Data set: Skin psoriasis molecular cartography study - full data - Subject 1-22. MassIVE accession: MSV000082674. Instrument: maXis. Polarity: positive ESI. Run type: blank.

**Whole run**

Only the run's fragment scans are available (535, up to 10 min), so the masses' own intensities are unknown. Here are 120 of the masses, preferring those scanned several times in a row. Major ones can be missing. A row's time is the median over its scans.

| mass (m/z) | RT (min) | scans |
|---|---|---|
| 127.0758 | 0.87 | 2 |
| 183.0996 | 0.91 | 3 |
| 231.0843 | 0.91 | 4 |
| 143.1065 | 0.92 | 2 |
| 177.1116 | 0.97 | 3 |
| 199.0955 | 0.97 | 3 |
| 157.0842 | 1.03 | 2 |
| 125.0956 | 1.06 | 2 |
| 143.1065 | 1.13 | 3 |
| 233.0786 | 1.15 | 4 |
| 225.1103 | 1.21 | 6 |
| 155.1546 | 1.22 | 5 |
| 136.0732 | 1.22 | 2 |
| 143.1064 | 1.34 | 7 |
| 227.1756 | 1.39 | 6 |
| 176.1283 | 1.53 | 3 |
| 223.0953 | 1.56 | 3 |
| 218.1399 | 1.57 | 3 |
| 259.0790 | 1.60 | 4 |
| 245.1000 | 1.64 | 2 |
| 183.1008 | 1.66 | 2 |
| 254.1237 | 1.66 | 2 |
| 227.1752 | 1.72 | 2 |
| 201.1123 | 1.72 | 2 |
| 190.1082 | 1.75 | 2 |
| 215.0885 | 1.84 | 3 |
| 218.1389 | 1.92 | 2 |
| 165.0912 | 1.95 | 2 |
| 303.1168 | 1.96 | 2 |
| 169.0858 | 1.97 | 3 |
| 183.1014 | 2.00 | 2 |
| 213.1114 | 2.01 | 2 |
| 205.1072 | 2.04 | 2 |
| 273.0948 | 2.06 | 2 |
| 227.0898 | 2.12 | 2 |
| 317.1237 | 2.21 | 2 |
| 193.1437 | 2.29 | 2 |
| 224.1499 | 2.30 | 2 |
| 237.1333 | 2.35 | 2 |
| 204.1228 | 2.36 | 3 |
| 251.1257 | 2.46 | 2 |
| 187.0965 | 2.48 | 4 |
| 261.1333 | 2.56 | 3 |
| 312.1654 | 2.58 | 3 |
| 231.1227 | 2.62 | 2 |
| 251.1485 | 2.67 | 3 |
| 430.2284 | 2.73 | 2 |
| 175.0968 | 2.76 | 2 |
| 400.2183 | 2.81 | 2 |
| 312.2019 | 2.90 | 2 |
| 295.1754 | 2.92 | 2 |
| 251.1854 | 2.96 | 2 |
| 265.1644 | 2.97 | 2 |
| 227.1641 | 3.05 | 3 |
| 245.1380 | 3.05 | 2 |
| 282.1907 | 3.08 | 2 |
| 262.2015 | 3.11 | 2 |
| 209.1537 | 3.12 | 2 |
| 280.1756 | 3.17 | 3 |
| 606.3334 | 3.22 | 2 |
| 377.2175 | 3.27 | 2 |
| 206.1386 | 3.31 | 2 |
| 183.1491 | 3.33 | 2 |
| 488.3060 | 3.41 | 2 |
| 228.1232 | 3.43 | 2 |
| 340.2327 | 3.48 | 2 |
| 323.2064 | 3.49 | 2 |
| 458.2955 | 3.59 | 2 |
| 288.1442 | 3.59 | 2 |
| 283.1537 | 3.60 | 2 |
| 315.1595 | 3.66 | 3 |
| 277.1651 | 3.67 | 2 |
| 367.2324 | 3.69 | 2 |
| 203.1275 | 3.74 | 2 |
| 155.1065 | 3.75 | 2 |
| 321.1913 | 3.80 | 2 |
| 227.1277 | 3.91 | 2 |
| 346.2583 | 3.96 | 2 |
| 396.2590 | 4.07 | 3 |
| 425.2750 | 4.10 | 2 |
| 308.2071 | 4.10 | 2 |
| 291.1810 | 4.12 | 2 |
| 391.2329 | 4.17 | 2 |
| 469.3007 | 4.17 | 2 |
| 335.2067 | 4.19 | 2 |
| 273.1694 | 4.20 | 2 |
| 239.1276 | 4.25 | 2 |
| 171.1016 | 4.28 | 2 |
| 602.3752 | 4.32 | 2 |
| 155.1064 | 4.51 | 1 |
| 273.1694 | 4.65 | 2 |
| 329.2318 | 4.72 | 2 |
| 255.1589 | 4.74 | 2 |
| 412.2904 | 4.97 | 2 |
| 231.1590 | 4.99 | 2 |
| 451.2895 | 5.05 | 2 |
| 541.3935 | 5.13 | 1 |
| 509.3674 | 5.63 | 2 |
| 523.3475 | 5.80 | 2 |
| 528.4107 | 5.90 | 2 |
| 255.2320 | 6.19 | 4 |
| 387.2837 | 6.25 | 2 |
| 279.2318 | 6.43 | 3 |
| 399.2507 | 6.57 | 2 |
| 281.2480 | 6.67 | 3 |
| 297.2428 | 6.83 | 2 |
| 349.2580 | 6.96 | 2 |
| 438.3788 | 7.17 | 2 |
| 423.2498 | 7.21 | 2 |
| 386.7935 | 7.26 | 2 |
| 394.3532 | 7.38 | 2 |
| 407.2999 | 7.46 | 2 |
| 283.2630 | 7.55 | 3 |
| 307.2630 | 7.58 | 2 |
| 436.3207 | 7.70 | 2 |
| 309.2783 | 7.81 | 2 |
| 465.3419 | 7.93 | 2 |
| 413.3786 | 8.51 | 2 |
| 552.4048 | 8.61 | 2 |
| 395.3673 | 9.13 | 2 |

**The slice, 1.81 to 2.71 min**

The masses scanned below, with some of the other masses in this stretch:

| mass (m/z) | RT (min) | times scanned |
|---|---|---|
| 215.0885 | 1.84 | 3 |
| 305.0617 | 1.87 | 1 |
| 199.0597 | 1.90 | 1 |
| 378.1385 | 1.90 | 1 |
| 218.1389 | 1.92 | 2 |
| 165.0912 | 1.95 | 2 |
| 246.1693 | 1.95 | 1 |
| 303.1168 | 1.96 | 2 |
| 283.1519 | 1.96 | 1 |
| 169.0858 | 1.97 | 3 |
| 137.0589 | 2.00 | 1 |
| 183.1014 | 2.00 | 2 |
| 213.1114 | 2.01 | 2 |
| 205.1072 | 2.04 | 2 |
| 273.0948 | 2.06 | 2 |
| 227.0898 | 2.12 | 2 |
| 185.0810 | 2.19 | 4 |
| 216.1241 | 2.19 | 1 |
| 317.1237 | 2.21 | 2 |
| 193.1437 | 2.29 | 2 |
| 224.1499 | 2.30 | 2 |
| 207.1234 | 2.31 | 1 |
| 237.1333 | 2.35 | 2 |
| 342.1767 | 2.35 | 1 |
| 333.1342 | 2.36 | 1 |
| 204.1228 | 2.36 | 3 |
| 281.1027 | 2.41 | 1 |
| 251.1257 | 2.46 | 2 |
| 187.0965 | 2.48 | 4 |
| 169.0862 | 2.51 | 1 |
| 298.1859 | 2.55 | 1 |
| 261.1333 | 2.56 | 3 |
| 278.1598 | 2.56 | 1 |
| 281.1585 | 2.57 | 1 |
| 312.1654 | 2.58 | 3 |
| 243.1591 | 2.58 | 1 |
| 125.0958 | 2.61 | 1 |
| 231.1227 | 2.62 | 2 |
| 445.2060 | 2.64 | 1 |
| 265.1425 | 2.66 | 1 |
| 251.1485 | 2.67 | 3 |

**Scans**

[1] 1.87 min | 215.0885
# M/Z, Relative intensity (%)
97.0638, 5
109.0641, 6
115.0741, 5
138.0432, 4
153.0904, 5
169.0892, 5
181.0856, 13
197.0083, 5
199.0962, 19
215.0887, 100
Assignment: Ion formula probably C8H16NaO5+. This ion alone may not settle the call.

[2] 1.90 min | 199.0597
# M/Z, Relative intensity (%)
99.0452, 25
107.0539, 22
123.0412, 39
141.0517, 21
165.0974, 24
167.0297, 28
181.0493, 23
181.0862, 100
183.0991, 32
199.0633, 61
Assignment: Precursor loses H2O to 181.0493. Small ions: 99.0452 C5H7O2+.

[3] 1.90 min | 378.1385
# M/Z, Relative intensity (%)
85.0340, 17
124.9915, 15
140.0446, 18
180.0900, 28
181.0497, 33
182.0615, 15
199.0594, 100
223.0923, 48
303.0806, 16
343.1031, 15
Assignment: Precursor loses H2O + NH3 to 343.1031. Small ions: 140.0446 C5H6N3O2+.

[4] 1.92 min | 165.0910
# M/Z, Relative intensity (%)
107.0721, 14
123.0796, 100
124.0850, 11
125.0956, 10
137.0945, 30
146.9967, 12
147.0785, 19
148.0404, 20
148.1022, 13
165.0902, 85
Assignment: Likely formula C10H12O2 ([M+H]+, ion C10H13O2+).

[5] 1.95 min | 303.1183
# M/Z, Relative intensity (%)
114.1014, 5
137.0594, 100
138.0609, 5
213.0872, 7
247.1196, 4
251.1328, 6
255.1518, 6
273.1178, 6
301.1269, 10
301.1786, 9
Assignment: Likely formula C15H20O5 ([M+Na]+, ion C15H20NaO5+). A better scan would help confirm this. (p = 0.71).
Peak formulas, by exact mass: m/z 213.0872 C12H14NaO2+ (C3H6O3 lost); m/z 137.0594 C8H9O2+ (C7H11NaO3 lost)

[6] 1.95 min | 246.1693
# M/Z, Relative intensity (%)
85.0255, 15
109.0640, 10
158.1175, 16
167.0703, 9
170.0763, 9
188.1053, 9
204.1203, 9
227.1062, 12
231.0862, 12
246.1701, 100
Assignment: Ion formula probably C12H24NO4+.

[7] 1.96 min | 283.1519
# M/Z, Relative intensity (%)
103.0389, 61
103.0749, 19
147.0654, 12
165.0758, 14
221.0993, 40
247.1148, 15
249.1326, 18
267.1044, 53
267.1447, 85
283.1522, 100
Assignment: Ion formula probably C15H23O5+. A better scan would help confirm this.

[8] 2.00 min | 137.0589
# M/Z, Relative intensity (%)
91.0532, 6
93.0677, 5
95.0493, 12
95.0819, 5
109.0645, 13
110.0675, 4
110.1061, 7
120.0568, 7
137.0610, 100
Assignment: Likely formula C8H8O2 ([M+H]+, ion C8H9O2+). (p = 0.94).
Ranked candidates for C8H8O2 [M+H]+: 0.21 Phenylacetic acid, O=C(O)Cc1ccccc1; 0.06 bicyclo[3.2.1]oct-6-ene-2,4-dione, O=C1CC(=O)C2C=CC1C2; 0.04 2-Methoxybenzaldehyde, COc1ccccc1C=O; 0.03 5-oxatricyclo[4.3.0.03,7]non-8-en-4-one, O=C1OC2C3C=CC2C1C3; 0.66 not listed
Peak formulas, by exact mass: m/z 137.0610 precursor; m/z 120.0568 C8H8O+•; m/z 109.0645 C7H9O+ (CO lost); m/z 95.0493 C6H7O+ (C2H2O lost); m/z 91.0532 C7H7+ (CH2O2 lost)

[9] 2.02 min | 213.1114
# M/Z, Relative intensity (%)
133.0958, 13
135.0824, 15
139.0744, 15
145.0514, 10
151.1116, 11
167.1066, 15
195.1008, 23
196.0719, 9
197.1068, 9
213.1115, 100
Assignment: Composition C11H17O4+; not identified further.

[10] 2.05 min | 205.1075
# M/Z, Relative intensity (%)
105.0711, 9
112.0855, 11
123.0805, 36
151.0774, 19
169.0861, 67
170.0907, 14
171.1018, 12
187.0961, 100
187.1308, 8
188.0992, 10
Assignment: Ion formula probably C9H17O5+. A better scan would help confirm this. (p = 0.89).
Peak formulas, by exact mass: m/z 187.0961 C9H15O4+ (H2O lost); m/z 169.0861 C9H13O3+ (2 H2O lost); m/z 123.0805 C8H11O+

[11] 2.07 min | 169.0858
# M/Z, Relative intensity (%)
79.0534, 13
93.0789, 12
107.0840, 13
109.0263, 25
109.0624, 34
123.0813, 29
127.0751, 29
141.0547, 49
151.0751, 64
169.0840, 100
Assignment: Likely formula C9H12O3 ([M+H]+, ion C9H13O3+). A better scan would help confirm this. (p = 0.79).
Peak formulas, by exact mass: m/z 169.0840 precursor; m/z 151.0751 C9H11O2+ (H2O lost); m/z 141.0547 C7H9O3+ (C2H4 lost); m/z 127.0751 C7H11O2+ (C2H2O lost); m/z 123.0813 C8H11O+ (CH2O2 lost); m/z 79.0534 C6H7+ (C3H6O3 lost)

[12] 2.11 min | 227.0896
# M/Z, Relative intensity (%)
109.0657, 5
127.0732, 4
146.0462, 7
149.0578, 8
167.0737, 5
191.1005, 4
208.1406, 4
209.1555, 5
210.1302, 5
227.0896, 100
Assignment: Ion formula probably C9H16NaO5+. This ion alone may not settle the call.

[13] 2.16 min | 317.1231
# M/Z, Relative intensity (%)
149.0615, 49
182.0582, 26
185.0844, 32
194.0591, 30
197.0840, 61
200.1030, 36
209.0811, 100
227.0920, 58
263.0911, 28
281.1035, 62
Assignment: Ion formula probably C14H21O8+. May be an in-source fragment.

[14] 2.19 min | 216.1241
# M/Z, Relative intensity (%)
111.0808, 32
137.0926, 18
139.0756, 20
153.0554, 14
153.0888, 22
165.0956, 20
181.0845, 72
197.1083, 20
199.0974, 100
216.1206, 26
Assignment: Ion formula probably C10H18NO4+. (p = 0.59).
Peak formulas, by exact mass: m/z 216.1206 precursor; m/z 199.0974 C10H15O4+ (NH3 lost); m/z 181.0845 C10H13O3+ (H2O + NH3 lost); m/z 153.0554 C8H9O3+; m/z 139.0756 C8H11O2+ (C2H7NO2 lost); m/z 111.0808 C7H11O+ (C3H7NO3 lost)

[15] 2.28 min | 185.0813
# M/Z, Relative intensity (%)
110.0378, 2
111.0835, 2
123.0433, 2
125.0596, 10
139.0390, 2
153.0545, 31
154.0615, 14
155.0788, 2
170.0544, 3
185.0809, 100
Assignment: Likely formula C9H12O4 ([M+H]+, ion C9H13O4+). A better scan would help confirm this. (p = 0.84).
Ranked candidates for C9H12O4 [M+H]+: 0.19 3,4,5-Trimethoxyphenol, COc1cc(O)cc(OC)c1OC; 0.08 2,4,5-trimethoxyphenol, COc1cc(OC)c(OC)cc1O; 0.07 2,3,5-trimethoxyphenol, COc1cc(O)c(OC)c(OC)c1; 0.66 not listed
Peak formulas, by exact mass: m/z 185.0809 precursor; m/z 154.0615 C8H10O3+•; m/z 153.0545 C8H9O3+ (CH4O lost); m/z 139.0390 C7H7O3+ (C2H6O lost); m/z 125.0596 C7H9O2+ (C2H4O2 lost); m/z 123.0433 C7H7O2+ (C2H6O2 lost)

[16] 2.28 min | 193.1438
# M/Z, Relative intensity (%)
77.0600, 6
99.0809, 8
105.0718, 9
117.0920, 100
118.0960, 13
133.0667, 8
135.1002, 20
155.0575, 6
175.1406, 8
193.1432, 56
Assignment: Likely formula C9H20O4 ([M+H]+, ion C9H21O4+). (p = 0.90). Class: Organooxygen compounds.
Ranked candidates for C9H20O4 [M+H]+: 0.12 CC(CO)OCCCOCCCO (in silico); 0.04 3-[3-(3-hydroxypropoxy)propoxy]propan-1-ol, OCCCOCCCOCCCO; 0.84 not listed
Peak formulas, by exact mass: m/z 193.1432 precursor; m/z 135.1002 C6H15O3+ (C3H6O lost); m/z 117.0920 C6H13O2+ (C3H8O2 lost); m/z 99.0809 C6H11O+; m/z 77.0600 C3H9O2+ (C6H12O2 lost)

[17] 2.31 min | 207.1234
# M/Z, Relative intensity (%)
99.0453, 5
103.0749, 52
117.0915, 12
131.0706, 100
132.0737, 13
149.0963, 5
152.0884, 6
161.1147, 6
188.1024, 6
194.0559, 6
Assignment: Likely formula C9H18O5 ([M+H]+, ion C9H19O5+). A better scan would help confirm this. (p = 0.72).
Peak formulas, by exact mass: m/z 131.0706 C6H11O3+ (C3H8O2 lost); m/z 117.0915 C6H13O2+ (C3H6O3 lost); m/z 103.0749 C5H11O2+ (C4H8O3 lost)

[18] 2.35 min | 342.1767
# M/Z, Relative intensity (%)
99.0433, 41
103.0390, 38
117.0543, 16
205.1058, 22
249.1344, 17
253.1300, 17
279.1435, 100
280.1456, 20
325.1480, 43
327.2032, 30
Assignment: Likely formula C13H24O9 ([M+NH4]+, ion C13H28NO9+). (p = 0.80).
Peak formulas, by exact mass: m/z 325.1480 C13H25O9+ (NH3 lost); m/z 279.1435 C12H23O7+ (CH5NO2 lost); m/z 253.1300 C13H19NO4+•; m/z 249.1344 C11H21O6+ (C2H7NO3 lost); m/z 205.1058 C9H17O5+ (C4H11NO4 lost); m/z 117.0543 C5H9O3+; m/z 103.0390 C4H7O3+; m/z 99.0433 C5H7O2+

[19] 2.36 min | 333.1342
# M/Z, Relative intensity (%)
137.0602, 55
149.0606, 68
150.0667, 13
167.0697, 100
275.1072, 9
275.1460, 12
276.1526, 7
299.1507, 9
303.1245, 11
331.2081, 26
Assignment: Ion formula probably C18H21O6+. A better scan would help confirm this. (p = 0.90).
Peak formulas, by exact mass: m/z 303.1245 C17H19O5+ (CH2O lost); m/z 167.0697 C9H11O3+ (C9H10O3 lost); m/z 149.0606 C9H9O2+ (C9H12O4 lost); m/z 137.0602 C8H9O2+ (C10H12O4 lost)

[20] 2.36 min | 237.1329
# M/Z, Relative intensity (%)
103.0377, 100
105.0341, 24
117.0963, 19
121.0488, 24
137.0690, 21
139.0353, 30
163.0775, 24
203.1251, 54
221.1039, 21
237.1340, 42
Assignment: Ion formula probably C10H21O6+. A better scan would help confirm this. Some main peaks are unassigned, so the spectrum may be mixed.

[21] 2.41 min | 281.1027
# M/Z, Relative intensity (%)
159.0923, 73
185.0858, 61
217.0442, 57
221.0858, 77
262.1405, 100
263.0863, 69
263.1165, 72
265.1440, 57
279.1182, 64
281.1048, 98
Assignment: Ion formula probably C14H17O6+. A better scan would help confirm this. Some main peaks are unassigned, so the spectrum may be mixed.

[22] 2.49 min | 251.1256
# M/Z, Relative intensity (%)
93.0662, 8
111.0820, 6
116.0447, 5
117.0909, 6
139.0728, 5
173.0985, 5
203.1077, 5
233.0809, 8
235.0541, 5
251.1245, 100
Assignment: Ion formula probably C12H20NaO4+.

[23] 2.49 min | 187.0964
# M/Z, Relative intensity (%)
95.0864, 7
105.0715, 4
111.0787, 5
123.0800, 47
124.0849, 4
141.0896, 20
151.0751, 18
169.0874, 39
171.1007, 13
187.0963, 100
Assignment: Likely formula C9H14O4 ([M+H]+, ion C9H15O4+).

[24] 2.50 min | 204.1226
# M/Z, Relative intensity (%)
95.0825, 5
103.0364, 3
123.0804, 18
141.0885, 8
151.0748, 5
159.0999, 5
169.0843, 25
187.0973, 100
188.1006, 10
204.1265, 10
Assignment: Likely formula C9H14O4 ([M+NH4]+, ion C9H18NO4+). A better scan would help confirm this. (p = 0.86).
Peak formulas, by exact mass: m/z 187.0973 C9H15O4+ (NH3 lost); m/z 151.0748 C9H11O2+ (2 H2O + NH3 lost); m/z 123.0804 C8H11O+

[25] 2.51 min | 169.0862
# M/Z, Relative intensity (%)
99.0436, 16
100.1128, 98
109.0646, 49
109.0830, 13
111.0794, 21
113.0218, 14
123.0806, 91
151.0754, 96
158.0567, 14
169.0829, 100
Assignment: Appears at about the same time as scan 23, and the two masses fit one molecule, C9H14O4, as [M+H]+ there and [M+H-H2O]+ here. Going by this scan only: Precursor loses H2O to 151.0754, CH2O2 to 123.0806, C2H4O2 to 109.0646.

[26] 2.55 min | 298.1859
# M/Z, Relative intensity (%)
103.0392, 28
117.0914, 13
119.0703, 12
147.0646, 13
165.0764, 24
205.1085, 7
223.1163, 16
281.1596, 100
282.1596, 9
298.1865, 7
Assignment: Likely formula C12H24O7 ([M+NH4]+, ion C12H28NO7+). (p = 0.95). Class: Carboxylic acids and derivatives.
Peak formulas, by exact mass: m/z 298.1865 precursor; m/z 281.1596 C12H25O7+ (NH3 lost); m/z 223.1163 C9H19O6+ (C3H9NO lost); m/z 165.0764 C6H13O5+ (C6H15NO2 lost); m/z 147.0646 C6H11O4+; m/z 119.0703 C5H11O3+ (C7H17NO4 lost); m/z 117.0914 C6H13O2+ (C6H15NO5 lost); m/z 103.0392 C4H7O3+

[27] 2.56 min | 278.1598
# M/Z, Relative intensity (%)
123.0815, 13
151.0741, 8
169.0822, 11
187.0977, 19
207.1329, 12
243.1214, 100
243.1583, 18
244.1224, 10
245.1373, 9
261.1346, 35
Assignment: Ion formula probably C12H24NO6+. This ion alone may not settle the call. (p = 0.88).
Peak formulas, by exact mass: m/z 261.1346 C12H21O6+ (NH3 lost); m/z 243.1214 C12H19O5+ (H2O + NH3 lost); m/z 187.0977 C9H15O4+ (C3H9NO2 lost); m/z 151.0741 C9H11O2+; m/z 123.0815 C8H11O+

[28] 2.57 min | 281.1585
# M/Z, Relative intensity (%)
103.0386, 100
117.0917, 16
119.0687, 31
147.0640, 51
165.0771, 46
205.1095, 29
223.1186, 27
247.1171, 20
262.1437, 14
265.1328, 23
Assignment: Appears at about the same time as scan 26, and the two masses fit one molecule, C12H24O7, as [M+NH4]+ there and [M+H]+ here. That would make the ion C12H25O7+.
Peak formulas, by exact mass: m/z 247.1171 C11H19O6+; m/z 223.1186 C9H19O6+ (C3H6O lost); m/z 147.0640 C6H11O4+ (C6H14O3 lost); m/z 117.0917 C6H13O2+ (C6H12O5 lost); m/z 103.0386 C4H7O3+ (C8H18O4 lost)

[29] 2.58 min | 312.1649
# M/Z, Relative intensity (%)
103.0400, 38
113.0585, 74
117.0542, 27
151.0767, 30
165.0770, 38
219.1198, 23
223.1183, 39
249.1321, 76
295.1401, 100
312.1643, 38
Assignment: Ion formula probably C12H26NO8+. A better scan would help confirm this. (p = 0.86).
Peak formulas, by exact mass: m/z 312.1643 precursor; m/z 295.1401 C12H23O8+ (NH3 lost); m/z 249.1321 C11H21O6+ (CH5NO2 lost); m/z 223.1183 C9H19O6+ (C3H7NO2 lost); m/z 165.0770 C9H11NO2+•; m/z 117.0542 C5H9O3+ (C7H17NO5 lost); m/z 113.0585 C6H9O2+; m/z 103.0400 C4H7O3+

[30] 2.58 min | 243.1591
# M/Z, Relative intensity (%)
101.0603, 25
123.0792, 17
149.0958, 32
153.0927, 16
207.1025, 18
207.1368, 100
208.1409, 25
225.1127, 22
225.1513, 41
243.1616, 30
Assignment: Composition C13H23O4+; not identified further. A better scan would help confirm this. (p = 0.96).
Peak formulas, by exact mass: m/z 243.1616 precursor; m/z 207.1368 C13H19O2+ (2 H2O lost); m/z 149.0958 C10H13O+; m/z 123.0792 C8H11O+ (C5H12O3 lost); m/z 101.0603 C5H9O2+ (C8H14O2 lost)

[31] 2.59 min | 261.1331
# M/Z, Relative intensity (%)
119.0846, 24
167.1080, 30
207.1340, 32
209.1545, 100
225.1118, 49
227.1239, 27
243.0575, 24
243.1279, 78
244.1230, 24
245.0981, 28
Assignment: Composition C12H21O6+; not identified further. A better scan would help confirm this. Some main peaks are unassigned, so the spectrum may be mixed.

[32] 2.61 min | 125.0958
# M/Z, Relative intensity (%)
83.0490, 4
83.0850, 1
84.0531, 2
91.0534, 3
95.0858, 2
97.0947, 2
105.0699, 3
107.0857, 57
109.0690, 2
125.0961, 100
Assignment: Composition C8H13O+; not identified further. (p = 1.00).
Peak formulas, by exact mass: m/z 125.0961 precursor; m/z 107.0857 C8H11+ (H2O lost); m/z 95.0858 C7H11+ (CH2O lost); m/z 91.0534 C7H7+; m/z 83.0490 C5H7O+ (C3H6 lost)

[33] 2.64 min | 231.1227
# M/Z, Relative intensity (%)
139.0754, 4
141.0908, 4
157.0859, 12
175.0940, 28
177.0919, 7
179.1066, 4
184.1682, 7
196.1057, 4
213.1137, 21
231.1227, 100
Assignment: Ion formula probably C11H19O5+.

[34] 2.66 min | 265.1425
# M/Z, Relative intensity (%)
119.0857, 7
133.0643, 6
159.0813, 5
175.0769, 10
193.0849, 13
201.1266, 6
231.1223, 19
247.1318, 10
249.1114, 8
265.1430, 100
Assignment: Likely formula C15H20O4 ([M+H]+, ion C15H21O4+). (p = 0.85).
Ranked candidates for C15H20O4 [M+H]+: 0.09 Microsphaeropsisin B, CC1C(=O)C=CC2=CC3(O)OCC(C)C3(O)CC21C; 0.03 Phomenone, C=C(CO)C12OC1C1(C)C(=CC2=O)CCC(O)C1C; 0.88 not listed
Peak formulas, by exact mass: m/z 265.1430 precursor; m/z 249.1114 C14H17O4+ (CH4 lost); m/z 247.1318 C15H19O3+ (H2O lost); m/z 201.1266 C14H17O+ (CH2O2 + H2O lost); m/z 193.0849 C11H13O3+ (C4H8O lost); m/z 159.0813 C11H11O+ (C4H10O3 lost); m/z 133.0643 C9H9O+ (C6H12O3 lost); m/z 119.0857 C9H11+ (C6H10O4 lost)

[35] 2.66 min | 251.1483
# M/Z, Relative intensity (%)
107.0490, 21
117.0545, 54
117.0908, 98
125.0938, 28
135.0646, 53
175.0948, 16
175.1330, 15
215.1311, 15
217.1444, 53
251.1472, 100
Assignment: Likely formula C11H22O6 ([M+H]+, ion C11H23O6+). (p = 0.90).
Peak formulas, by exact mass: m/z 251.1472 precursor; m/z 175.1330 C9H19O3+ (C2H4O3 lost); m/z 135.0646 C5H11O4+ (C6H12O2 lost); m/z 117.0908 C6H13O2+ (C5H10O4 lost); m/z 117.0545 C5H9O3+ (C6H14O3 lost); m/z 107.0490 C7H7O+

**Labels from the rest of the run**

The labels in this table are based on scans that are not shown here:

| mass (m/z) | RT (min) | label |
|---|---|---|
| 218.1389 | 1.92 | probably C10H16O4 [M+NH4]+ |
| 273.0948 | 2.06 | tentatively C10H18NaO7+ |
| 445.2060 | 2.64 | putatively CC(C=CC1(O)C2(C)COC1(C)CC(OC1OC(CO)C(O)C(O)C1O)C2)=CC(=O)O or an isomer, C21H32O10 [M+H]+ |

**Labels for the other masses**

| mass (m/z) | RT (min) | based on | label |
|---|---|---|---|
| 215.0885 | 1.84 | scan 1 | tentatively C8H16NaO5+ |
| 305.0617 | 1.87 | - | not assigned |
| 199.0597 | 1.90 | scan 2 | not assigned |
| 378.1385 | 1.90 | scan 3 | not assigned |
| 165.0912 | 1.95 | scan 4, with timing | probably [M+H-2H2O]+ of the molecule that gives 218.1389 (C10H16O4) |
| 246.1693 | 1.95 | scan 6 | tentatively C12H24NO4+ |
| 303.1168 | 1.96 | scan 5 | probably C15H20O5 [M+Na]+ |
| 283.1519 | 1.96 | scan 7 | tentatively C15H23O5+ |
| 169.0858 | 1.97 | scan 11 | probably C9H12O3 [M+H]+ |
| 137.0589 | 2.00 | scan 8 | probably C8H8O2 [M+H]+ |
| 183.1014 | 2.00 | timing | probably [M+H-H2O]+ of the molecule that gives 218.1389 (C10H16O4) |
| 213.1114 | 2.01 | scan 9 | probably C11H17O4+ |
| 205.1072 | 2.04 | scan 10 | tentatively C9H17O5+ |
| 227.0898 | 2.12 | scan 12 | tentatively C9H16NaO5+ |
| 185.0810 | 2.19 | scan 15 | probably C9H12O4 [M+H]+ |
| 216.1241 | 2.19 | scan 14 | tentatively C10H18NO4+ |
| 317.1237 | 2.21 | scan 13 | tentatively C14H21O8+ |
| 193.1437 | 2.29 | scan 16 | probably C9H20O4 [M+H]+ |
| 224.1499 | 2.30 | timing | probably [M+NH4]+ of the molecule that gives 207.1234 (C9H18O5) |
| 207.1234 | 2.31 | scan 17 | probably C9H18O5 [M+H]+ |
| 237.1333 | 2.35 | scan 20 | tentatively C10H21O6+ (the spectrum may be mixed) |
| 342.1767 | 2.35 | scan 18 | probably C13H24O9 [M+NH4]+ |
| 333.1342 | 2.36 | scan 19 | tentatively C18H21O6+ |
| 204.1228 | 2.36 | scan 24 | probably C9H14O4 [M+NH4]+ |
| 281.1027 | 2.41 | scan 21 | tentatively C14H17O6+ (the spectrum may be mixed) |
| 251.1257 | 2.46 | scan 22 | tentatively C12H20NaO4+ |
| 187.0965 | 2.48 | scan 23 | probably C9H14O4 [M+H]+ |
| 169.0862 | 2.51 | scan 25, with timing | probably [M+H-H2O]+ of the molecule that gives 187.0965 (C9H14O4) |
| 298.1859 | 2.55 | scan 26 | probably C12H24O7 [M+NH4]+ |
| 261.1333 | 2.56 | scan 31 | probably C12H21O6+ (the spectrum may be mixed) |
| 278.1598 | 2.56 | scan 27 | tentatively C12H24NO6+ |
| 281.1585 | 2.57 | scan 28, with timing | probably [M+H]+ of the molecule that gives 298.1859 (C12H24O7) |
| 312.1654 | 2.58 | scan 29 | tentatively C12H26NO8+ |
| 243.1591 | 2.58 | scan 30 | probably C13H23O4+ |
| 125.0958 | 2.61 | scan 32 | C8H13O+ |
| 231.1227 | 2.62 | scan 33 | tentatively C11H19O5+ |
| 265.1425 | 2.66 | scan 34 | probably C15H20O4 [M+H]+ |
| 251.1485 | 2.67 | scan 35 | probably C11H22O6 [M+H]+ |

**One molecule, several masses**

- At 1.92 min, 3 masses probably come from one molecule, C10H16O4: 218.1389 [M+NH4]+, 183.1014 [M+H-H2O]+ and 165.0912 [M+H-2H2O]+.
- At 2.31 min, 2 masses probably come from one molecule, C9H18O5: 207.1234 [M+H]+ and 224.1499 [M+NH4]+.
- At 2.48 min, 2 masses probably come from one molecule, C9H14O4: 187.0965 [M+H]+ and 169.0862 [M+H-H2O]+.
- At 2.55 min, 2 masses probably come from one molecule, C12H24O7: 298.1859 [M+NH4]+ and 281.1585 [M+H]+.